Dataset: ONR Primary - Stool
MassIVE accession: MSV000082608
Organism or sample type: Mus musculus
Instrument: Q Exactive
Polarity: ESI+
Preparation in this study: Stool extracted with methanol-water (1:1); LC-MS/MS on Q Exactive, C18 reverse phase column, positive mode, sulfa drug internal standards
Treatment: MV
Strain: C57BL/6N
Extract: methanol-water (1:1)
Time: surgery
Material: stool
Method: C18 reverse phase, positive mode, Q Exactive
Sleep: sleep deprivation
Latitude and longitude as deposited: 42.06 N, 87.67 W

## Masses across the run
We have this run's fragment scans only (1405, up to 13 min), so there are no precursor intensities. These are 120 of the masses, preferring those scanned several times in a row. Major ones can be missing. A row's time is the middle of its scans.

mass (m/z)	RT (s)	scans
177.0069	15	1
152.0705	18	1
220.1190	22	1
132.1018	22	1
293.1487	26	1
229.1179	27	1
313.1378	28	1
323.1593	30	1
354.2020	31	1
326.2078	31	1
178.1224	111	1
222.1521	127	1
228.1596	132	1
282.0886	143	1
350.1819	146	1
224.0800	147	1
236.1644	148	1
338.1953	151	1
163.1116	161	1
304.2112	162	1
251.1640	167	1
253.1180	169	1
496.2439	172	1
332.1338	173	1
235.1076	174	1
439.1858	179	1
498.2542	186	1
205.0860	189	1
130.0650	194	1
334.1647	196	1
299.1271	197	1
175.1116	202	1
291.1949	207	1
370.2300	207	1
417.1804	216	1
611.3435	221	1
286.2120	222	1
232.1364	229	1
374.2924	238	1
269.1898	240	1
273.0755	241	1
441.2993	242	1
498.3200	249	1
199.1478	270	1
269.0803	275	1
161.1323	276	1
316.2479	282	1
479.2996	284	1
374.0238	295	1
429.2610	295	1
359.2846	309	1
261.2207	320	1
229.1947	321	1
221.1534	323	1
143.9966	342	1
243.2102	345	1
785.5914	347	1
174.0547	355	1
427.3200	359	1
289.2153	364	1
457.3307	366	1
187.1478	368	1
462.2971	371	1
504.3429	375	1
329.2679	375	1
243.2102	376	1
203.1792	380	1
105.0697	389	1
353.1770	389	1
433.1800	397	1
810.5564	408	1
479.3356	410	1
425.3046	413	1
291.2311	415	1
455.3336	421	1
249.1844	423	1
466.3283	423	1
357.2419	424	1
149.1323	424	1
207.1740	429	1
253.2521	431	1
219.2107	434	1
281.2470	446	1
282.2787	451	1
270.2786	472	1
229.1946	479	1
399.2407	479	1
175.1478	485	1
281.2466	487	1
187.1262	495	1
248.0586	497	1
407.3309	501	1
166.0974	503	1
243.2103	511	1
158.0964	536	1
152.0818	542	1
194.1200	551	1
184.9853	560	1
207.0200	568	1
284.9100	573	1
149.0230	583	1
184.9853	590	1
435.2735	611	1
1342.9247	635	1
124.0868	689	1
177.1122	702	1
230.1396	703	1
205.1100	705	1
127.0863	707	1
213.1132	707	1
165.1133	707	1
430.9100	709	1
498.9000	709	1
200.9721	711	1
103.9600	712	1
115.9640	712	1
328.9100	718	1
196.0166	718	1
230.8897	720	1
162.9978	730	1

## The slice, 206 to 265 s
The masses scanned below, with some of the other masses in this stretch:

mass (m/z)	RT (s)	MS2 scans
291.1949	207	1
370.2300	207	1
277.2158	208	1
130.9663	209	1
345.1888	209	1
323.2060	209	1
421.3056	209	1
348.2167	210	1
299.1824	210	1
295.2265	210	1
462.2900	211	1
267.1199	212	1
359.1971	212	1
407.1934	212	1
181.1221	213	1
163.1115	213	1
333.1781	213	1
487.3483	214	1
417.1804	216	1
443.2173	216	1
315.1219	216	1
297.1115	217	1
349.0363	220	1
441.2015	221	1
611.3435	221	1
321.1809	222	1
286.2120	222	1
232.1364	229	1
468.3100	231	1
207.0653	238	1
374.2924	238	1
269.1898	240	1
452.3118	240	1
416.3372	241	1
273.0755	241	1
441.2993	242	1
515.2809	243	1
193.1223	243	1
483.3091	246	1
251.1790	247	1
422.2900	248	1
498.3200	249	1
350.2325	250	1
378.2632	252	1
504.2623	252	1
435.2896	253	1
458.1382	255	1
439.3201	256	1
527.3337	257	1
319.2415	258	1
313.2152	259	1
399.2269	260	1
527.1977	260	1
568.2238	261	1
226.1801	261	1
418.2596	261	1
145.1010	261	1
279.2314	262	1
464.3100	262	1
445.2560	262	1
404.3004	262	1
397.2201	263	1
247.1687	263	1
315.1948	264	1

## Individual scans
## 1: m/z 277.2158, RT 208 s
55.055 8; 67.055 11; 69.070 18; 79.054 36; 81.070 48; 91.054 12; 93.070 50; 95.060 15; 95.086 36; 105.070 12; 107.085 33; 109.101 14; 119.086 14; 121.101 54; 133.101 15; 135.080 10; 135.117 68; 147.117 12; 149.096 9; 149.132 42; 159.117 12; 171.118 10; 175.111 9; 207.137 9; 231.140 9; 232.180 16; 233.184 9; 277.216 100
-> The ion is C18H29O2+.
Assigned peaks: 55.055 = C4H7+; 67.055 = C5H7+; 69.070 = C5H9+; 79.054 = C6H7+; 81.070 = C6H9+; 91.054 = C7H7+; 93.070 = C7H9+; 95.086 = C7H11+; 105.070 = C8H9+; 107.085 = C8H11+; 109.101 = C8H13+; 119.086 = C9H11+; 121.101 = C9H13+; 133.101 = C10H13+; 135.080 = C9H11O+; 135.117 = C10H15+; 147.117 = C11H15+; 149.096 = C10H13O+; 149.132 = C11H17+; 159.117 = C12H15+; 175.111 = C12H15O+; 207.137 = C13H19O2+; 277.216 = C18H29O2+ (precursor)

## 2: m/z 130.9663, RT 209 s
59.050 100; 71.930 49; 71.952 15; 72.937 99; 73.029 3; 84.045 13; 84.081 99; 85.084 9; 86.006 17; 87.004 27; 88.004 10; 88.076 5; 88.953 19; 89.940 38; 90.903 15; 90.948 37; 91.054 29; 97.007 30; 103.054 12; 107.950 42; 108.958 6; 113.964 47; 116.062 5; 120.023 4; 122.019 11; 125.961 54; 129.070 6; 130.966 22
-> Likely inorganic or metal-containing ion.

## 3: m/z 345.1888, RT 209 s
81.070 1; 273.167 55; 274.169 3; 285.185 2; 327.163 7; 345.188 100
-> Ion C15H30NaO7+, likely [M+Na]+ of C15H30O7; structure open. This scan alone may not settle the call.
Assigned peaks: 273.167 = C12H26NaO5+; 345.188 = C15H30NaO7+ (precursor)
Candidates for C15H30O7 [M+Na]+, with the chance of each: CC(O)COC(C)COC(C)COC(C)COCCC(=O)O: 0.18; CC(O)COC(C)COC(C)COC(C)COC(C)C(=O)O (in silico): 0.10; CCCCOCCOCCOCCOCCOCCC(=O)O: 0.06; none of these: 0.66

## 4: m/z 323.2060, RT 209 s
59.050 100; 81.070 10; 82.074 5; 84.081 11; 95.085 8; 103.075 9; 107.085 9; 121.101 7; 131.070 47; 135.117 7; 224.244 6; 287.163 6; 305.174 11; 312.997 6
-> Comes out with scan 3, and together they fit one molecule, C15H30O7, as [M+Na]+ there and [M+H]+ here. Going by this scan only: Low-mass fragments fit 135.117 C10H15+, 121.101 C9H13+, 107.085 C8H11+, 103.075 C5H11O2+, 95.085 C7H11+, 84.081 C5H10N+, 81.070 C6H9+, 59.050 C3H7O+. No confident formula. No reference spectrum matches.

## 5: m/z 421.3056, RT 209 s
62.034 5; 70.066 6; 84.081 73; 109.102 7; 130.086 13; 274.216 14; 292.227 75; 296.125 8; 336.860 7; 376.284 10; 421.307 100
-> Ion formula probably C24H41N2O4+.
Assigned peaks: 70.066 = C4H8N+; 84.081 = C5H10N+; 109.102 = C8H13+; 130.086 = C6H12NO2+; 274.216 = C18H28NO+; 292.227 = C18H30NO2+; 376.284 = C23H38NO3+; 421.307 = C24H41N2O4+ (precursor)

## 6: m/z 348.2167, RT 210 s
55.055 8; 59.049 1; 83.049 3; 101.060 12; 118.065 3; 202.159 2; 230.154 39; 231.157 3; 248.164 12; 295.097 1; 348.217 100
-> Ion formula probably C20H30NO4+.
Assigned peaks: 55.055 = C4H7+; 83.049 = C5H7O+; 101.060 = C5H9O2+; 118.065 = C8H8N+; 202.159 = C14H20N+; 230.154 = C15H20NO+; 248.164 = C15H22NO2+; 348.217 = C20H30NO4+ (precursor)

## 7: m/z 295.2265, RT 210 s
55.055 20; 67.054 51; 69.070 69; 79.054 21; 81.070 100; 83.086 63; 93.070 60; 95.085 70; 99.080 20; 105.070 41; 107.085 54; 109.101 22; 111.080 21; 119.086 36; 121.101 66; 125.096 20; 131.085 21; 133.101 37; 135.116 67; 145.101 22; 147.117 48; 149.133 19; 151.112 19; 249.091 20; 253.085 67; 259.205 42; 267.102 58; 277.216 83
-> The ion is C18H31O3+.
Assigned peaks: 55.055 = C4H7+; 67.054 = C5H7+; 69.070 = C5H9+; 79.054 = C6H7+; 81.070 = C6H9+; 83.086 = C6H11+; 93.070 = C7H9+; 95.085 = C7H11+; 99.080 = C6H11O+; 105.070 = C8H9+; 107.085 = C8H11+; 109.101 = C8H13+; 111.080 = C7H11O+; 119.086 = C9H11+; 121.101 = C9H13+; 125.096 = C8H13O+; 131.085 = C10H11+; 133.101 = C10H13+; 135.116 = C10H15+; 145.101 = C11H13+; 147.117 = C11H15+; 149.133 = C11H17+; 151.112 = C10H15O+; 259.205 = C18H27O+; 277.216 = C18H29O2+

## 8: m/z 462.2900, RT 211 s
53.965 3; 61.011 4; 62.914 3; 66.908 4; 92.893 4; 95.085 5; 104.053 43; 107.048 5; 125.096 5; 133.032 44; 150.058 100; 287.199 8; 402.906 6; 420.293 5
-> Ion formula probably C23H44NO6S+.
Assigned peaks: 95.085 = C7H11+; 104.053 = C4H10NS+; 125.096 = C8H13O+; 133.032 = C5H9O2S+; 150.058 = C5H12NO2S+

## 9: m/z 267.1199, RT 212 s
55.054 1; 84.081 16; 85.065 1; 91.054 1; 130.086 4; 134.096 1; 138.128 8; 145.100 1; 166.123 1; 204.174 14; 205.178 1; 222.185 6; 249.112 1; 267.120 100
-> Low-mass fragments fit 130.086 C6H12NO2+, 84.081 C5H10N+. Commonly read as 84.081 (lysine or pipecolate immonium), though other structures fit. No confident formula. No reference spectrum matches.

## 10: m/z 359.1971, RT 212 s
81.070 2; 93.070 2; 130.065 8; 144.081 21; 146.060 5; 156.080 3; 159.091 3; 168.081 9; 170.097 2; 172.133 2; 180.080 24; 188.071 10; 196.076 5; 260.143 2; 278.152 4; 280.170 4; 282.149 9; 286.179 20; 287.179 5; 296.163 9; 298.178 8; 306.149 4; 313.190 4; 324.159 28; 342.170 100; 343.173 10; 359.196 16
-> Ion C20H27N2O4+, likely [M+H]+ of C20H26N2O4; structure open.
Assigned peaks: 130.065 = C9H8N+; 144.081 = C10H10N+; 146.060 = C9H8NO+; 168.081 = C12H10N+; 180.080 = C13H10N+; 188.071 = C11H10NO2+; 196.076 = C13H10NO+; 282.149 = C18H20NO2+; 286.179 = C18H24NO2+; 296.163 = C19H22NO2+; 306.149 = C20H20NO2+; 313.190 = C19H25N2O2+; 324.159 = C20H22NO3+; 342.170 = C20H24NO4+; 359.196 = C20H27N2O4+ (precursor)
Candidates for C20H26N2O4 [M+H]+, with the chance of each: O=C(O)CCCCCCCC1NC(C(=O)O)Cc2c1[nH]c1ccccc21 (in silico): 0.17; none of these: 0.83

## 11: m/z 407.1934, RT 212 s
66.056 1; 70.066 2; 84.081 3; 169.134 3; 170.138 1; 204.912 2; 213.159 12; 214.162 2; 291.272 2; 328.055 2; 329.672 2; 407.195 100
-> Ion C22H28N2NaO4+, likely [M+Na]+ of C22H28N2O4; structure open. This ion alone may not settle the call.
Assigned peaks: 70.066 = C4H8N+; 84.081 = C5H10N+; 169.134 = C9H17N2O+; 213.159 = C11H21N2O2+; 407.195 = C22H28N2NaO4+ (precursor)

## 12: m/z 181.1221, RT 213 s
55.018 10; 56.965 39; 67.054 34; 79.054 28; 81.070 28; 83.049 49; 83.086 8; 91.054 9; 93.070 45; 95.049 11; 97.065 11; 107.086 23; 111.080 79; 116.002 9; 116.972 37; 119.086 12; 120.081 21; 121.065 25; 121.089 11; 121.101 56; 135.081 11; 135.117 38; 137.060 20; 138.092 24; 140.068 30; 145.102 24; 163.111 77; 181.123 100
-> Losses from the precursor: H2O to 163.111, 2 H2O to 145.102, CH2O2 to 135.117, C2H4O2 to 121.101. Ranked ion formulas (unconfirmed): C11H17O2+, score 0.92. Assuming C11H17O2+: assigned product ions: 163.111 C11H15O+, 145.102 C11H13+, 137.060 C8H9O2+, 135.117 C10H15+, 135.081 C9H11O+, 121.101 C9H13+, 121.065 C8H9O+, 119.086 C9H11+, 111.080 C7H11O+, 107.086 C8H11+, 97.065 C6H9O+, 95.049 C6H7O+, 93.070 C7H9+, 91.054 C7H7+, 83.086 C6H11+, 83.049 C5H7O+, 81.070 C6H9+, 79.054 C6H7+, 67.054 C5H7+, 55.018 C3H3O+. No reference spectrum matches.

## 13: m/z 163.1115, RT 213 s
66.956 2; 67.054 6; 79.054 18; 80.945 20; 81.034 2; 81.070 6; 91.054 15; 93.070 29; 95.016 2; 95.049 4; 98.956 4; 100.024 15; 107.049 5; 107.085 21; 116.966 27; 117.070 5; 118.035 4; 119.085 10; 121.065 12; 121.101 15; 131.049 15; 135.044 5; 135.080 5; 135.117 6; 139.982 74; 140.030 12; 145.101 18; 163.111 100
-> The ion is C11H15O+.

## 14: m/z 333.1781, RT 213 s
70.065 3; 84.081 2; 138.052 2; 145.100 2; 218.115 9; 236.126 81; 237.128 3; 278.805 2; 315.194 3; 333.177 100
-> Ion formula probably C16H26N2NaO4+.
Assigned peaks: 218.115 = C11H17NNaO2+; 236.126 = C11H19NNaO3+; 333.177 = C16H26N2NaO4+ (precursor)

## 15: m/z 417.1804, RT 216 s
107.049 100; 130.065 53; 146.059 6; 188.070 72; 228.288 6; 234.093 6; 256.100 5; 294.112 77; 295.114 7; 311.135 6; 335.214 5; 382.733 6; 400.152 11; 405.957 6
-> Ion C25H25N2O4+, likely [M+H]+ of C25H24N2O4; structure open.
Assigned peaks: 107.049 = C7H7O+; 130.065 = C9H8N+; 146.059 = C9H8NO+; 188.070 = C11H10NO2+; 294.112 = C18H16NO3+

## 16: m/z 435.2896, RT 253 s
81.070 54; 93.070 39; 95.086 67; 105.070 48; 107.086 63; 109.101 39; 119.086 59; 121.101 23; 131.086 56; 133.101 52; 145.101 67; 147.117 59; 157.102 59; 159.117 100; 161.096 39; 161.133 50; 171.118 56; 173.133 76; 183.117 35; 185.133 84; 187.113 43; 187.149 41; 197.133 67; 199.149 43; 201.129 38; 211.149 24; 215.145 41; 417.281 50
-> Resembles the [M+H]+ spectrum of FA 20:5 ethyl ester (m/z 331.2632); the precursor differs by +C7H4O. So [M+H]+ of C29H38O3. The formula is firmer than the structure.
Assigned peaks: 81.070 = C6H9+; 93.070 = C7H9+; 95.086 = C7H11+; 105.070 = C8H9+; 107.086 = C8H11+; 109.101 = C8H13+; 119.086 = C9H11+; 121.101 = C9H13+; 131.086 = C10H11+; 133.101 = C10H13+; 145.101 = C11H13+; 147.117 = C11H15+; 157.102 = C12H13+; 159.117 = C12H15+; 161.096 = C11H13O+; 161.133 = C12H17+; 173.133 = C13H17+; 183.117 = C14H15+; 185.133 = C14H17+; 187.149 = C14H19+; 197.133 = C15H17+; 211.149 = C16H19+

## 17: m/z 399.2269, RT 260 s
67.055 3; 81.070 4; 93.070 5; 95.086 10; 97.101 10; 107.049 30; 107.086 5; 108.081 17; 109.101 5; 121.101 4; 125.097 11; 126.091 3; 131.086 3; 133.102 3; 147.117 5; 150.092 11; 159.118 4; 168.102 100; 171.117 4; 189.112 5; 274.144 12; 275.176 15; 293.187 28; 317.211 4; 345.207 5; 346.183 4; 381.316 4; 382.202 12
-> Ion C23H31N2O4+, likely [M+H]+ of C23H30N2O4; structure open.
Assigned peaks: 93.070 = C7H9+; 95.086 = C7H11+; 97.101 = C7H13+; 107.049 = C7H7O+; 107.086 = C8H11+; 108.081 = C7H10N+; 109.101 = C8H13+; 121.101 = C9H13+; 125.097 = C8H13O+; 147.117 = C11H15+; 150.092 = C9H12NO+; 168.102 = C9H14NO2+; 189.112 = C9H17O4+; 274.144 = C16H20NO3+; 275.176 = C16H23N2O2+; 293.187 = C16H25N2O3+; 345.207 = C21H29O4+; 382.202 = C23H28NO4+

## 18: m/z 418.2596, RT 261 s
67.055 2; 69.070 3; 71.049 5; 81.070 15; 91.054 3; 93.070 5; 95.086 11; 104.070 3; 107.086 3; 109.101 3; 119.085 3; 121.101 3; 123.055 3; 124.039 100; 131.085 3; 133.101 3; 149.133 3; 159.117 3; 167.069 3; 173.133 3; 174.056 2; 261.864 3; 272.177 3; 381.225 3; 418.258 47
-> Low-mass fragments fit 124.039 C6H6NO2+, 95.086 C7H11+, 81.070 C6H9+, 71.049 C4H7O+. No confident formula. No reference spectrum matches.

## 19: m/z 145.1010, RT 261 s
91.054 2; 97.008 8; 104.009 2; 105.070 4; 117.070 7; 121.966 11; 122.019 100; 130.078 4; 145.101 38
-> Ion formula probably C11H13+. This scan alone may not settle the call. Much of the strong signal is not assigned to this ion.

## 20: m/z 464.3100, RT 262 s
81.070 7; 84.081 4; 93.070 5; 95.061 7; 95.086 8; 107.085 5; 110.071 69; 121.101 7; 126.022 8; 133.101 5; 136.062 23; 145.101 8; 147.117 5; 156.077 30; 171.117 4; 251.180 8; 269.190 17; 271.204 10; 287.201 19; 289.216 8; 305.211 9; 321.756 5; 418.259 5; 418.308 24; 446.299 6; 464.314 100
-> Low-mass fragments fit 171.117 C13H15+, 156.077 C6H10N3O2+, 147.117 C11H15+, 145.101 C11H13+, 136.062 C5H6N5+, 133.101 C10H13+, 121.101 C9H13+, 110.071 C5H8N3+, 107.085 C8H11+, 95.086 C7H11+, 95.061 C5H7N2+, 93.070 C7H9+, 84.081 C5H10N+, 81.070 C6H9+. Commonly read as 136.062 (protonated adenine), 110.071 (histidine immonium), though other structures fit. No confident formula. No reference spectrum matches.

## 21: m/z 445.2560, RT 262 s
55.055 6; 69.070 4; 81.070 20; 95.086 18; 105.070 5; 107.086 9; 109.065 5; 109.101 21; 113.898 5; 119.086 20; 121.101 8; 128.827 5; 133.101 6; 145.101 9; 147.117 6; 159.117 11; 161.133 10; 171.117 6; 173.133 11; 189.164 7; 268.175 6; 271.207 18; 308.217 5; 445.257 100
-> Ion formula probably C24H38NaO6+. This scan alone may not settle the call.
Assigned peaks: 55.055 = C4H7+; 69.070 = C5H9+; 81.070 = C6H9+; 95.086 = C7H11+; 105.070 = C8H9+; 107.086 = C8H11+; 109.065 = C7H9O+; 109.101 = C8H13+; 119.086 = C9H11+; 121.101 = C9H13+; 133.101 = C10H13+; 145.101 = C11H13+; 147.117 = C11H15+; 159.117 = C12H15+; 161.133 = C12H17+; 171.117 = C13H15+; 173.133 = C13H17+; 189.164 = C14H21+; 445.257 = C24H38NaO6+ (precursor)

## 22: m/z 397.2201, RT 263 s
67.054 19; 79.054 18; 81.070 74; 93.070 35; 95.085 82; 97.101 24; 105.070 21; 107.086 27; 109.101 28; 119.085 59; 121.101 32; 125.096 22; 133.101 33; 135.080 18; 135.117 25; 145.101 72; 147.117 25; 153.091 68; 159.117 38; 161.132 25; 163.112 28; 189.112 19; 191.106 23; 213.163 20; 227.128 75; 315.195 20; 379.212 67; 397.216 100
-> Ion C21H33O7+, likely [M+H]+ of C21H32O7; structure open. This scan alone may not settle the call.
Assigned peaks: 67.054 = C5H7+; 79.054 = C6H7+; 81.070 = C6H9+; 93.070 = C7H9+; 95.085 = C7H11+; 97.101 = C7H13+; 105.070 = C8H9+; 107.086 = C8H11+; 109.101 = C8H13+; 119.085 = C9H11+; 121.101 = C9H13+; 125.096 = C8H13O+; 133.101 = C10H13+; 135.080 = C9H11O+; 135.117 = C10H15+; 145.101 = C11H13+; 147.117 = C11H15+; 153.091 = C9H13O2+; 159.117 = C12H15+; 161.132 = C12H17+; 163.112 = C11H15O+; 189.112 = C9H17O4+; 191.106 = C12H15O2+; 213.163 = C16H21+; 227.128 = C12H19O4+; 315.195 = C20H27O3+; 379.212 = C21H31O6+

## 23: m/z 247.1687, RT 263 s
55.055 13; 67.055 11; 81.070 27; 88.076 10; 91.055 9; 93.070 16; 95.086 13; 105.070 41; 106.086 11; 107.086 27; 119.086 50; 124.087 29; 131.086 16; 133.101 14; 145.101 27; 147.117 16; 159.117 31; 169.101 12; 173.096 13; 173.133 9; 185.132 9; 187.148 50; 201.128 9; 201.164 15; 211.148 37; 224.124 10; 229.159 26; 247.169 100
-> The ion at 124.087 would be the monomer if this is a proton-bound dimer. Losses from the precursor: H2O to 229.159, 2 H2O to 211.148, CH2O2 to 201.164, C2H4O2 to 187.148. Low-mass fragments fit 173.133 C13H17+, 159.117 C12H15+, 147.117 C11H15+, 145.101 C11H13+, 133.101 C10H13+, 131.086 C10H11+, 119.086 C9H11+, 107.086 C8H11+, 105.070 C8H9+, 95.086 C7H11+, 93.070 C7H9+, 91.055 C7H7+, 81.070 C6H9+, 67.055 C5H7+, 55.055 C4H7+. Commonly read as 91.055 (benzyl or tropylium), though other structures fit. No confident formula. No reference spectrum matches.

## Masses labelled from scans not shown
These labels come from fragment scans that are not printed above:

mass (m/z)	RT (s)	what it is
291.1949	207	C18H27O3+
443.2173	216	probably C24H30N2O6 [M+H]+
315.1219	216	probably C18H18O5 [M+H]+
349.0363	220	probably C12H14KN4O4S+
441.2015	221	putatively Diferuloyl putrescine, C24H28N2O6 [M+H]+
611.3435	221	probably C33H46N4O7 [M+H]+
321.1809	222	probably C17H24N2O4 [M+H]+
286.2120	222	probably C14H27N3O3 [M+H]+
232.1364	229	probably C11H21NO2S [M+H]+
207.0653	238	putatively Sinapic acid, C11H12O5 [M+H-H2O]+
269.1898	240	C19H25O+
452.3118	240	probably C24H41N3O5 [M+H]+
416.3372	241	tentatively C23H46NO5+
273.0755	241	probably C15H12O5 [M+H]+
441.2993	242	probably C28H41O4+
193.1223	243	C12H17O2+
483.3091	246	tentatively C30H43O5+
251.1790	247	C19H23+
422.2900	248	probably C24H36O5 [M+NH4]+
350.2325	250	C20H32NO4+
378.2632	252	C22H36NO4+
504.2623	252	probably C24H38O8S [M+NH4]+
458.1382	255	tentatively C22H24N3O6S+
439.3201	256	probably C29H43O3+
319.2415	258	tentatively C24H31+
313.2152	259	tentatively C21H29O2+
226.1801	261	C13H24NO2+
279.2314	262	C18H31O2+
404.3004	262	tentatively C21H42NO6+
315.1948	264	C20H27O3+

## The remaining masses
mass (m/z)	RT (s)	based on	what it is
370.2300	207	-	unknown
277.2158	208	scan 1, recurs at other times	C18H29O2+ (perhaps background, or a peak's tail)
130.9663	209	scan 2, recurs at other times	probably an inorganic or metal-containing ion (perhaps background, or a peak's tail)
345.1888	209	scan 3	probably C15H30O7 [M+Na]+
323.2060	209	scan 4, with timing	probably [M+H]+ of the molecule that gives 345.1888 (C15H30O7)
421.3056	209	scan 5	tentatively C24H41N2O4+
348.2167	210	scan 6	tentatively C20H30NO4+
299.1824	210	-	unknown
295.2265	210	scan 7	C18H31O3+
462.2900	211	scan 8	tentatively C23H44NO6S+
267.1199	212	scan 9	unknown
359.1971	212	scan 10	probably C20H26N2O4 [M+H]+
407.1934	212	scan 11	probably C22H28N2O4 [M+Na]+
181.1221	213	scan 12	unknown
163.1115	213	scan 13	probably C11H15O+
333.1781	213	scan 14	tentatively C16H26N2NaO4+
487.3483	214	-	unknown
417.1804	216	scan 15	probably C25H24N2O4 [M+H]+
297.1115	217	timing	probably [M+H-H2O]+ of the molecule that gives 315.1219 (C18H18O5)
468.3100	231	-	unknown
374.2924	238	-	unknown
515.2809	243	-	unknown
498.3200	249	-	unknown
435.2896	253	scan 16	probably C29H38O3 [M+H]+
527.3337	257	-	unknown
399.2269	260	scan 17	probably C23H30N2O4 [M+H]+
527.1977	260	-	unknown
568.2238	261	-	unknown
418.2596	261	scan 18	unknown
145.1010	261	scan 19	tentatively C11H13+ (the spectrum may be mixed)
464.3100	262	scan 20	unknown
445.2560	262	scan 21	tentatively C24H38NaO6+
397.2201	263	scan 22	probably C21H32O7 [M+H]+
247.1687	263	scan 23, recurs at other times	unknown (perhaps background, or a peak's tail)

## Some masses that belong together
- At 209 s, 2 masses probably come from one molecule, C15H30O7: 345.1888 [M+Na]+ and 323.2060 [M+H]+.
- At 216 s, 2 masses probably come from one molecule, C18H18O5: 315.1219 [M+H]+ and 297.1115 [M+H-H2O]+.